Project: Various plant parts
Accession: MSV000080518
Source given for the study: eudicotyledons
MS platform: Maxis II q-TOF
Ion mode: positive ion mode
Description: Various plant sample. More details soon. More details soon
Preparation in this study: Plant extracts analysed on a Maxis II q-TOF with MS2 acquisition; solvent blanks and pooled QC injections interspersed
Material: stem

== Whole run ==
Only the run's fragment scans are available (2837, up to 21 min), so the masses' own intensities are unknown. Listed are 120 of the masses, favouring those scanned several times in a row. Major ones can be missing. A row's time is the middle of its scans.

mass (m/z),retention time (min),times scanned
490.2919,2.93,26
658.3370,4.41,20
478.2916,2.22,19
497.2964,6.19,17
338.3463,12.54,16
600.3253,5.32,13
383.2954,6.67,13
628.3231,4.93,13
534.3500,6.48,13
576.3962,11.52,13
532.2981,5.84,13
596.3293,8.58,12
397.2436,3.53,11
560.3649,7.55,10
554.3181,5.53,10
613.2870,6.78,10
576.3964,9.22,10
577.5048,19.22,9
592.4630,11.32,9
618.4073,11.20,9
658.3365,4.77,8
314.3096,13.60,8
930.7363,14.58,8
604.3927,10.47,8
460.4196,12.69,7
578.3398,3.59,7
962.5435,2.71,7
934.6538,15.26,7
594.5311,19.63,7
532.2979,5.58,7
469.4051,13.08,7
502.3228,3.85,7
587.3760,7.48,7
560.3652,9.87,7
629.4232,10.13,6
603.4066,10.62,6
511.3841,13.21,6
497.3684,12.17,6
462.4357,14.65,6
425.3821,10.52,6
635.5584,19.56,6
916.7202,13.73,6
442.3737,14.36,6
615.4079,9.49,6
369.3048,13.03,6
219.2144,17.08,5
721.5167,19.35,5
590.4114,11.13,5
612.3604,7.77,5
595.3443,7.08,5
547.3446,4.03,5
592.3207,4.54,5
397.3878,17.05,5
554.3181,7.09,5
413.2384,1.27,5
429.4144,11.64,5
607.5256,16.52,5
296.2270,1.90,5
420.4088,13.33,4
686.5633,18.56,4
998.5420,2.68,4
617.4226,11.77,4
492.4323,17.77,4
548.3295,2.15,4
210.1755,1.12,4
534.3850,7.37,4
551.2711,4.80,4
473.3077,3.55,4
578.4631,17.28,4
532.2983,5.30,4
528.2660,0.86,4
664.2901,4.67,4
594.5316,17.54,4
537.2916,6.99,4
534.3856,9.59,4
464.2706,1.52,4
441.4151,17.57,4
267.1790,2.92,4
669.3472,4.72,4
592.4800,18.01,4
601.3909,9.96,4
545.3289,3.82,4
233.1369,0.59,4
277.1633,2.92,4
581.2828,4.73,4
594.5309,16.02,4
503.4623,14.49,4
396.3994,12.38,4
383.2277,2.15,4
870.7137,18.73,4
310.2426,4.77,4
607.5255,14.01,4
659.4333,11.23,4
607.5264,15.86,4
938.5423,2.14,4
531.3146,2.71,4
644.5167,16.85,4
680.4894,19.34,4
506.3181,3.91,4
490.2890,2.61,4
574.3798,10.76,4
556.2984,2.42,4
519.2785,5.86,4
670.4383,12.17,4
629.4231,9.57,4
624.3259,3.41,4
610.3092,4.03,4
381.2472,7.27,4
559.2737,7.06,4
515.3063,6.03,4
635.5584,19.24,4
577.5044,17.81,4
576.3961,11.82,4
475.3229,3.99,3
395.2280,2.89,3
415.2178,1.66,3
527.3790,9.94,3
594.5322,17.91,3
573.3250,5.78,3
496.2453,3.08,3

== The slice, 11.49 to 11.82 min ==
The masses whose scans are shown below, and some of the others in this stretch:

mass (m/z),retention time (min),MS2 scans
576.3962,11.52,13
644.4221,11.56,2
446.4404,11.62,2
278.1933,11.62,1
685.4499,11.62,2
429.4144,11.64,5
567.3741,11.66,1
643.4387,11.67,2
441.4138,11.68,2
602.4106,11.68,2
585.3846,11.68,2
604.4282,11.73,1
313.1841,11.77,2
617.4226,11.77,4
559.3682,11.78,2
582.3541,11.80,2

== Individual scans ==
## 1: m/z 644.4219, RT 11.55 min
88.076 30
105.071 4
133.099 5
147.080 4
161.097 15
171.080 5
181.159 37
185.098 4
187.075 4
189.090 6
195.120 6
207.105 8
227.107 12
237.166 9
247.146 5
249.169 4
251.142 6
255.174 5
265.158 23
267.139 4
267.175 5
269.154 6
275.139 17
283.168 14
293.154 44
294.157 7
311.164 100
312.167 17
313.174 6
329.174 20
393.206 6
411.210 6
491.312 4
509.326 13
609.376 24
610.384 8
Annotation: By mass alone: 88.076 C4H10NO+. Formula candidates: C30H62NO13+ 0.25. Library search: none.

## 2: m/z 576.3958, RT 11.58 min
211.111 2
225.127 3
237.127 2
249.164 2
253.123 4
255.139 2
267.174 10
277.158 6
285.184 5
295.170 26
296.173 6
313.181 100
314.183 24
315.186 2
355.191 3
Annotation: C33H54NO7+; most likely C33H50O7 as [M+NH4]+. No structure assigned. Class: Prenol lipids.
Fragment ions:
313.181: C20H25O3+
285.184: C19H25O2+
277.158: C20H21O+
267.174: C19H23O+

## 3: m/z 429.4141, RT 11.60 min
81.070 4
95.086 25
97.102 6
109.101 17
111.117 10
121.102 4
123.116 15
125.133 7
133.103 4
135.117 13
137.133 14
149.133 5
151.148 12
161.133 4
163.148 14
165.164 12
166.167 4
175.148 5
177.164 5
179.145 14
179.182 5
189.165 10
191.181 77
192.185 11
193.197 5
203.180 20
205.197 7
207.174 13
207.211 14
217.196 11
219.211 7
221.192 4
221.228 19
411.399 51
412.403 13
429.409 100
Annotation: C30H53O+; most likely C30H52O as [M+H]+. No structure assigned.
Fragment ions:
429.409: precursor
411.399: C30H51+ (H2O lost)
221.228: C16H29+
221.192: C15H25O+
219.211: C16H27+
217.196: C16H25+
207.211: C15H27+
207.174: C14H23O+
205.197: C15H25+
203.180: C15H23+
191.181: C14H23+
189.165: C14H21+
177.164: C13H21+
175.148: C13H19+
165.164: C12H21+
163.148: C12H19+
161.133: C12H17+
151.148: C11H19+
149.133: C11H17+
137.133: C10H17+
135.117: C10H15+
133.103: C10H13+
125.133: C9H17+
123.116: C9H15+
121.102: C9H13+
111.117: C8H15+
109.101: C8H13+
97.102: C7H13+
95.086: C7H11+
81.070: C6H9+

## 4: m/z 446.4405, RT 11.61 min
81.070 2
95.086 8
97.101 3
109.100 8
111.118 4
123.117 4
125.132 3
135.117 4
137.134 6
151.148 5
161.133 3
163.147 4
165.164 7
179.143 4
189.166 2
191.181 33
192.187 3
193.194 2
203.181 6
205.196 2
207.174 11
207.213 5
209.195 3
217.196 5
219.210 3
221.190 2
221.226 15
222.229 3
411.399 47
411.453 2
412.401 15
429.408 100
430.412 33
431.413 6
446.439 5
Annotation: Elutes with scan 3, and the two masses fit one molecule, C30H52O, as [M+H]+ there and [M+NH4]+ here. That would make the ion C30H56NO+.
Fragment ions:
446.439: precursor
429.408: C30H53O+ (NH3 lost)
411.399: C30H51+ (H2O + NH3 lost)
221.226: C16H29+
217.196: C16H25+
207.174: C14H23O+
203.181: C15H23+
191.181: C14H23+
179.143: C12H19O+
165.164: C12H21+
163.147: C12H19+
151.148: C11H19+
137.134: C10H17+
135.117: C10H15+
109.100: C8H13+
95.086: C7H11+

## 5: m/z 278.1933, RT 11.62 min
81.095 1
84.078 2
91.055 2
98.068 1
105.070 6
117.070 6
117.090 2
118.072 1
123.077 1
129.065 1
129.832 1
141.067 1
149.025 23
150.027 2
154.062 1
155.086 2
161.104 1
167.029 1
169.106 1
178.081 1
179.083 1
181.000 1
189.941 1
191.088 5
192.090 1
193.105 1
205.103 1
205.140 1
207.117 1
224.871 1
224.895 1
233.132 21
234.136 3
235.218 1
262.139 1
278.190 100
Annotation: The ion is C20H24N+. Class: Dibenzocycloheptenes.
Fragment ions:
278.190: precursor
233.132: C18H17+ (C2H7N lost)
207.117: C16H15+ (C4H9N lost)
205.103: C16H13+ (C4H11N lost)
179.083: C14H11+ (C6H13N lost)
155.086: C12H11+ (C8H13N lost)
117.070: C9H9+ (C11H15N lost)
105.070: C8H9+ (C12H15N lost)
91.055: C7H7+ (C13H17N lost)

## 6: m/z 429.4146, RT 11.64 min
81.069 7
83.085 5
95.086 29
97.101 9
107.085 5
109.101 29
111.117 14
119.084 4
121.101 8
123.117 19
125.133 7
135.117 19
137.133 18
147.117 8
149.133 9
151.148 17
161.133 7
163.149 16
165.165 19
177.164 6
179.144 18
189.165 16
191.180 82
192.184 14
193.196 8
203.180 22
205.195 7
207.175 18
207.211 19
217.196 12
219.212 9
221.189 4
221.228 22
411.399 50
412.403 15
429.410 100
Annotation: By mass alone: 165.165 C12H21+, 163.149 C12H19+, 149.133 C11H17+, 135.117 C10H15+, 125.133 C9H17+, 121.101 C9H13+, 111.117 C8H15+, 97.101 C7H13+, 83.085 C6H11+. No formula scored well. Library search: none.

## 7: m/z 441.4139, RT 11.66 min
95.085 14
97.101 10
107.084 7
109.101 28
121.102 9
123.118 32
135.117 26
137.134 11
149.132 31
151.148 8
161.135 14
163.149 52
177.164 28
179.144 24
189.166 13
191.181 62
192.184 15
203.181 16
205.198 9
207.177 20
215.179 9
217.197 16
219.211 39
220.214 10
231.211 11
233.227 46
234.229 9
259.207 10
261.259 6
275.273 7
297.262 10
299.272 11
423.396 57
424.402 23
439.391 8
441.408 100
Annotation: C31H53O+; most likely C31H52O as [M+H]+. No structure assigned. Class: Prenol lipids.
Fragment ions:
441.408: precursor
423.396: C31H51+ (H2O lost)
299.272: C22H35+ (C9H18O lost)
275.273: C20H35+ (C11H18O lost)
261.259: C19H33+ (C12H20O lost)
259.207: C18H27O+ (C13H26 lost)
233.227: C17H29+
231.211: C17H27+
219.211: C16H27+
217.197: C16H25+
215.179: C16H23+
203.181: C15H23+
191.181: C14H23+
179.144: C12H19O+
177.164: C13H21+
163.149: C12H19+
151.148: C11H19+
149.132: C11H17+
137.134: C10H17+
135.117: C10H15+
123.118: C9H15+
121.102: C9H13+
109.101: C8H13+
107.084: C8H11+
97.101: C7H13+
95.085: C7H11+

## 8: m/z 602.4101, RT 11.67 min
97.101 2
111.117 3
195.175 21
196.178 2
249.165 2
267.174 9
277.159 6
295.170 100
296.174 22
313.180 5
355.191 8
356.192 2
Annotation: Best ion formula, uncertain: C33H57NNaO7+. Another ion of the same compound would help confirm this.
Fragment ions:
355.191: C20H28NaO4+
277.159: C20H21O+
195.175: C13H23O+

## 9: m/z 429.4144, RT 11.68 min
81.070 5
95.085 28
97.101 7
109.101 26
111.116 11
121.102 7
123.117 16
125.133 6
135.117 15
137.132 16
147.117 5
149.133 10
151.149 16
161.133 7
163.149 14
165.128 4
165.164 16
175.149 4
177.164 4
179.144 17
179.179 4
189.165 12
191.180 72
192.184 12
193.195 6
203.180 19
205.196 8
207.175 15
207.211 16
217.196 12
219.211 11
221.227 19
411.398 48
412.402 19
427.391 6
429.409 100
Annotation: C30H53O+; most likely C30H52O as [M+H]+. No structure assigned. This scan alone may not settle the call.
Fragment ions:
429.409: precursor
411.398: C30H51+ (H2O lost)
221.227: C16H29+
219.211: C16H27+
217.196: C16H25+
207.211: C15H27+
207.175: C14H23O+
205.196: C15H25+
203.180: C15H23+
193.195: C14H25+
191.180: C14H23+
189.165: C14H21+
179.179: C13H23+
179.144: C12H19O+
177.164: C13H21+
175.149: C13H19+
165.164: C12H21+
165.128: C11H17O+
163.149: C12H19+
161.133: C12H17+
151.149: C11H19+
149.133: C11H17+
147.117: C11H15+
137.132: C10H17+
135.117: C10H15+
125.133: C9H17+
123.117: C9H15+
121.102: C9H13+
111.116: C8H15+
109.101: C8H13+
97.101: C7H13+
95.085: C7H11+
81.070: C6H9+

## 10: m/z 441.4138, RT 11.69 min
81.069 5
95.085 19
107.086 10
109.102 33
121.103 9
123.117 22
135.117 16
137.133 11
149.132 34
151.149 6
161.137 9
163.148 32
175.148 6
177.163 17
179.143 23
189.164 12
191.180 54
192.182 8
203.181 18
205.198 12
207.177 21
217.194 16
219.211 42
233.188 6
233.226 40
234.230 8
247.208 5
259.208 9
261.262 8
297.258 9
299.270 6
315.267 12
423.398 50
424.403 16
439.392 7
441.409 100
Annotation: Best ion formula, uncertain: C31H53O+.
Fragment ions:
441.409: precursor
423.398: C31H51+ (H2O lost)
315.267: C22H35O+ (C9H18 lost)
299.270: C22H35+ (C9H18O lost)
297.258: C22H33+ (C9H20O lost)
259.208: C18H27O+ (C13H26 lost)
233.226: C17H29+
233.188: C16H25O+
219.211: C16H27+
217.194: C16H25+
203.181: C15H23+
191.180: C14H23+
189.164: C14H21+
179.143: C12H19O+
177.163: C13H21+
175.148: C13H19+
163.148: C12H19+
151.149: C11H19+
149.132: C11H17+
137.133: C10H17+
135.117: C10H15+
123.117: C9H15+
109.102: C8H13+
107.086: C8H11+
95.085: C7H11+
81.069: C6H9+

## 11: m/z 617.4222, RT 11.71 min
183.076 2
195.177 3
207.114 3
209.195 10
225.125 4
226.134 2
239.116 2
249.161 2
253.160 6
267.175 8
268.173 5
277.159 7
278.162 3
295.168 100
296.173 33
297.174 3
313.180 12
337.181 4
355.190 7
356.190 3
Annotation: No formula scored well. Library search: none.

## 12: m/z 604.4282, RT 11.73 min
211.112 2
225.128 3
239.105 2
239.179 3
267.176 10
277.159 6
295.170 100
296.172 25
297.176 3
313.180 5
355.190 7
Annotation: Formula candidates: C32H63NO7P+ 0.16. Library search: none.

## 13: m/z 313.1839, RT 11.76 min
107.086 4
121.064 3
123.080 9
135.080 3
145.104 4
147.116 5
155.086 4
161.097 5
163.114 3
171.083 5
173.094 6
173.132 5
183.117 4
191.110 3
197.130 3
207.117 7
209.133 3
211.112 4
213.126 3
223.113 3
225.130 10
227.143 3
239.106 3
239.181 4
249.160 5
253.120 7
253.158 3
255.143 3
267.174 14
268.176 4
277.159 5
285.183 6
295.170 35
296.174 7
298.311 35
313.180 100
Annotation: Best ion formula, uncertain: C20H25O3+.
Fragment ions:
313.180: precursor
285.183: C19H25O2+ (CO lost)
277.159: C20H21O+ (2 H2O lost)
267.174: C19H23O+ (CH2O2 lost)
253.158: C18H21O+ (C2H4O2 lost)
253.120: C17H17O2+ (C3H8O lost)
239.181: C18H23+ (C2H2O3 lost)
239.106: C16H15O2+ (C4H10O lost)
227.143: C16H19O+ (C4H6O2 lost)
223.113: C16H15O+ (C4H10O2 lost)
213.126: C15H17O+ (C5H8O2 lost)
211.112: C15H15O+ (C5H10O2 lost)
209.133: C16H17+ (C4H8O3 lost)
207.117: C16H15+ (C4H10O3 lost)
183.117: C14H15+ (C6H10O3 lost)
173.132: C13H17+ (C7H8O3 lost)
173.094: C12H13O+ (C8H12O2 lost)
161.097: C11H13O+ (C9H12O2 lost)
155.086: C12H11+ (C8H14O3 lost)
147.116: C11H15+ (C9H10O3 lost)
135.080: C9H11O+ (C11H14O2 lost)
123.080: C8H11O+ (C12H14O2 lost)
121.064: C8H9O+ (C12H16O2 lost)
107.086: C8H11+

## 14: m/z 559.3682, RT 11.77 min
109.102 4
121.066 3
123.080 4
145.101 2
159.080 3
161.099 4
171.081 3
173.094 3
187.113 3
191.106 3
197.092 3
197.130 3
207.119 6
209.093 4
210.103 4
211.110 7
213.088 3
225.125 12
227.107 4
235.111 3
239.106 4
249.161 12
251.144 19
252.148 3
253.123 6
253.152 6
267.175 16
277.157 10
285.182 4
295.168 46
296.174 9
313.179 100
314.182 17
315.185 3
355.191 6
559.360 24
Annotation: Best ion formula, uncertain: C32H51N2O6+. Another ion of the same compound would help confirm this.
Fragment ions:
355.191: C22H27O4+
267.175: C19H23O+
253.123: C17H17O2+
251.144: C18H19O+
239.106: C16H15O2+
211.110: C15H15O+
209.093: C10H13N2O3+

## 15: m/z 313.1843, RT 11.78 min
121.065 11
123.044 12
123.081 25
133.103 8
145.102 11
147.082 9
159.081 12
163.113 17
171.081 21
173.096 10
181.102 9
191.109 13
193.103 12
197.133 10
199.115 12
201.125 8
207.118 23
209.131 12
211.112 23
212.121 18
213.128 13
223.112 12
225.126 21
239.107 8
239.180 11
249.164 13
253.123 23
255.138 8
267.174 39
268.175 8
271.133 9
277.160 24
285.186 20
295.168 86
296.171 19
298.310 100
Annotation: Best ion formula, uncertain: C20H25O3+.
Fragment ions:
285.186: C19H25O2+ (CO lost)
277.160: C20H21O+ (2 H2O lost)
271.133: C17H19O3+ (C3H6 lost)
267.174: C19H23O+ (CH2O2 lost)
255.138: C17H19O2+ (C3H6O lost)
253.123: C17H17O2+ (C3H8O lost)
249.164: C19H21+ (CH2O2 + H2O lost)
239.180: C18H23+ (C2H2O3 lost)
239.107: C16H15O2+ (C4H10O lost)
225.126: C16H17O+ (C4H8O2 lost)
223.112: C16H15O+ (C4H10O2 lost)
213.128: C15H17O+ (C5H8O2 lost)
211.112: C15H15O+ (C5H10O2 lost)
209.131: C16H17+ (C4H8O3 lost)
207.118: C16H15+ (C4H10O3 lost)
201.125: C14H17O+ (C6H8O2 lost)
197.133: C15H17+ (C5H8O3 lost)
193.103: C15H13+ (C5H12O3 lost)
181.102: C14H13+ (C6H12O3 lost)
173.096: C12H13O+ (C8H12O2 lost)
171.081: C12H11O+ (C8H14O2 lost)
163.113: C11H15O+ (C9H10O2 lost)
159.081: C11H11O+ (C9H14O2 lost)
145.102: C11H13+ (C9H12O3 lost)
133.103: C10H13+ (C10H12O3 lost)
123.081: C8H11O+ (C12H14O2 lost)
123.044: C7H7O2+ (C13H18O lost)
121.065: C8H9O+ (C12H16O2 lost)

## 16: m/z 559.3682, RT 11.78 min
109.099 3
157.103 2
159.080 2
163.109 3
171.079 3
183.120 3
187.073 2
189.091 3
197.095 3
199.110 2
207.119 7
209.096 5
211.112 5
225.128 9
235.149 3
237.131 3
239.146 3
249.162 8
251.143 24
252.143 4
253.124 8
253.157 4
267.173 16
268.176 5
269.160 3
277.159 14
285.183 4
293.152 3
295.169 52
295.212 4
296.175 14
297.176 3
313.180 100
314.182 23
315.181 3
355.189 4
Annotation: Best ion formula, uncertain: C32H51N2O6+. Another ion of the same compound would help confirm this.
Fragment ions:
313.180: C20H25O3+
295.212: C14H31O6+
277.159: C20H21O+
253.124: C17H17O2+
252.143: C10H22NO6+
251.143: C18H19O+
225.128: C16H17O+
211.112: C15H15O+
209.096: C15H13O+
207.119: C16H15+

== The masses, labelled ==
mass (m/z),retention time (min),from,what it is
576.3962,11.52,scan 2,probably C33H50O7 [M+NH4]+
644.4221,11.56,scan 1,unassigned
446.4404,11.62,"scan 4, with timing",probably [M+NH4]+ of the molecule that gives 429.4144 (C30H52O)
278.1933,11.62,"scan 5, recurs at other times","C20H24N+ (perhaps background, or a peak's tail)"
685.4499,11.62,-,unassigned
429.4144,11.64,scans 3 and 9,probably C30H52O [M+H]+
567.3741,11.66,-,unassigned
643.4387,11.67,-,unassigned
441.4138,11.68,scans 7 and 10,probably C31H52O [M+H]+
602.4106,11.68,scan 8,tentatively C33H57NNaO7+
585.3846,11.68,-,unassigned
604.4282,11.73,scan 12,unassigned
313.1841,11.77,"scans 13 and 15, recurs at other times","tentatively C20H25O3+ (perhaps background, or a peak's tail)"
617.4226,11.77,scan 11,unassigned
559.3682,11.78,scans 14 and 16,tentatively C32H51N2O6+
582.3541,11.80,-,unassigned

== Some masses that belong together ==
- At 11.64 min, 2 masses probably come from one molecule, C30H52O: 429.4144 [M+H]+ and 446.4404 [M+NH4]+.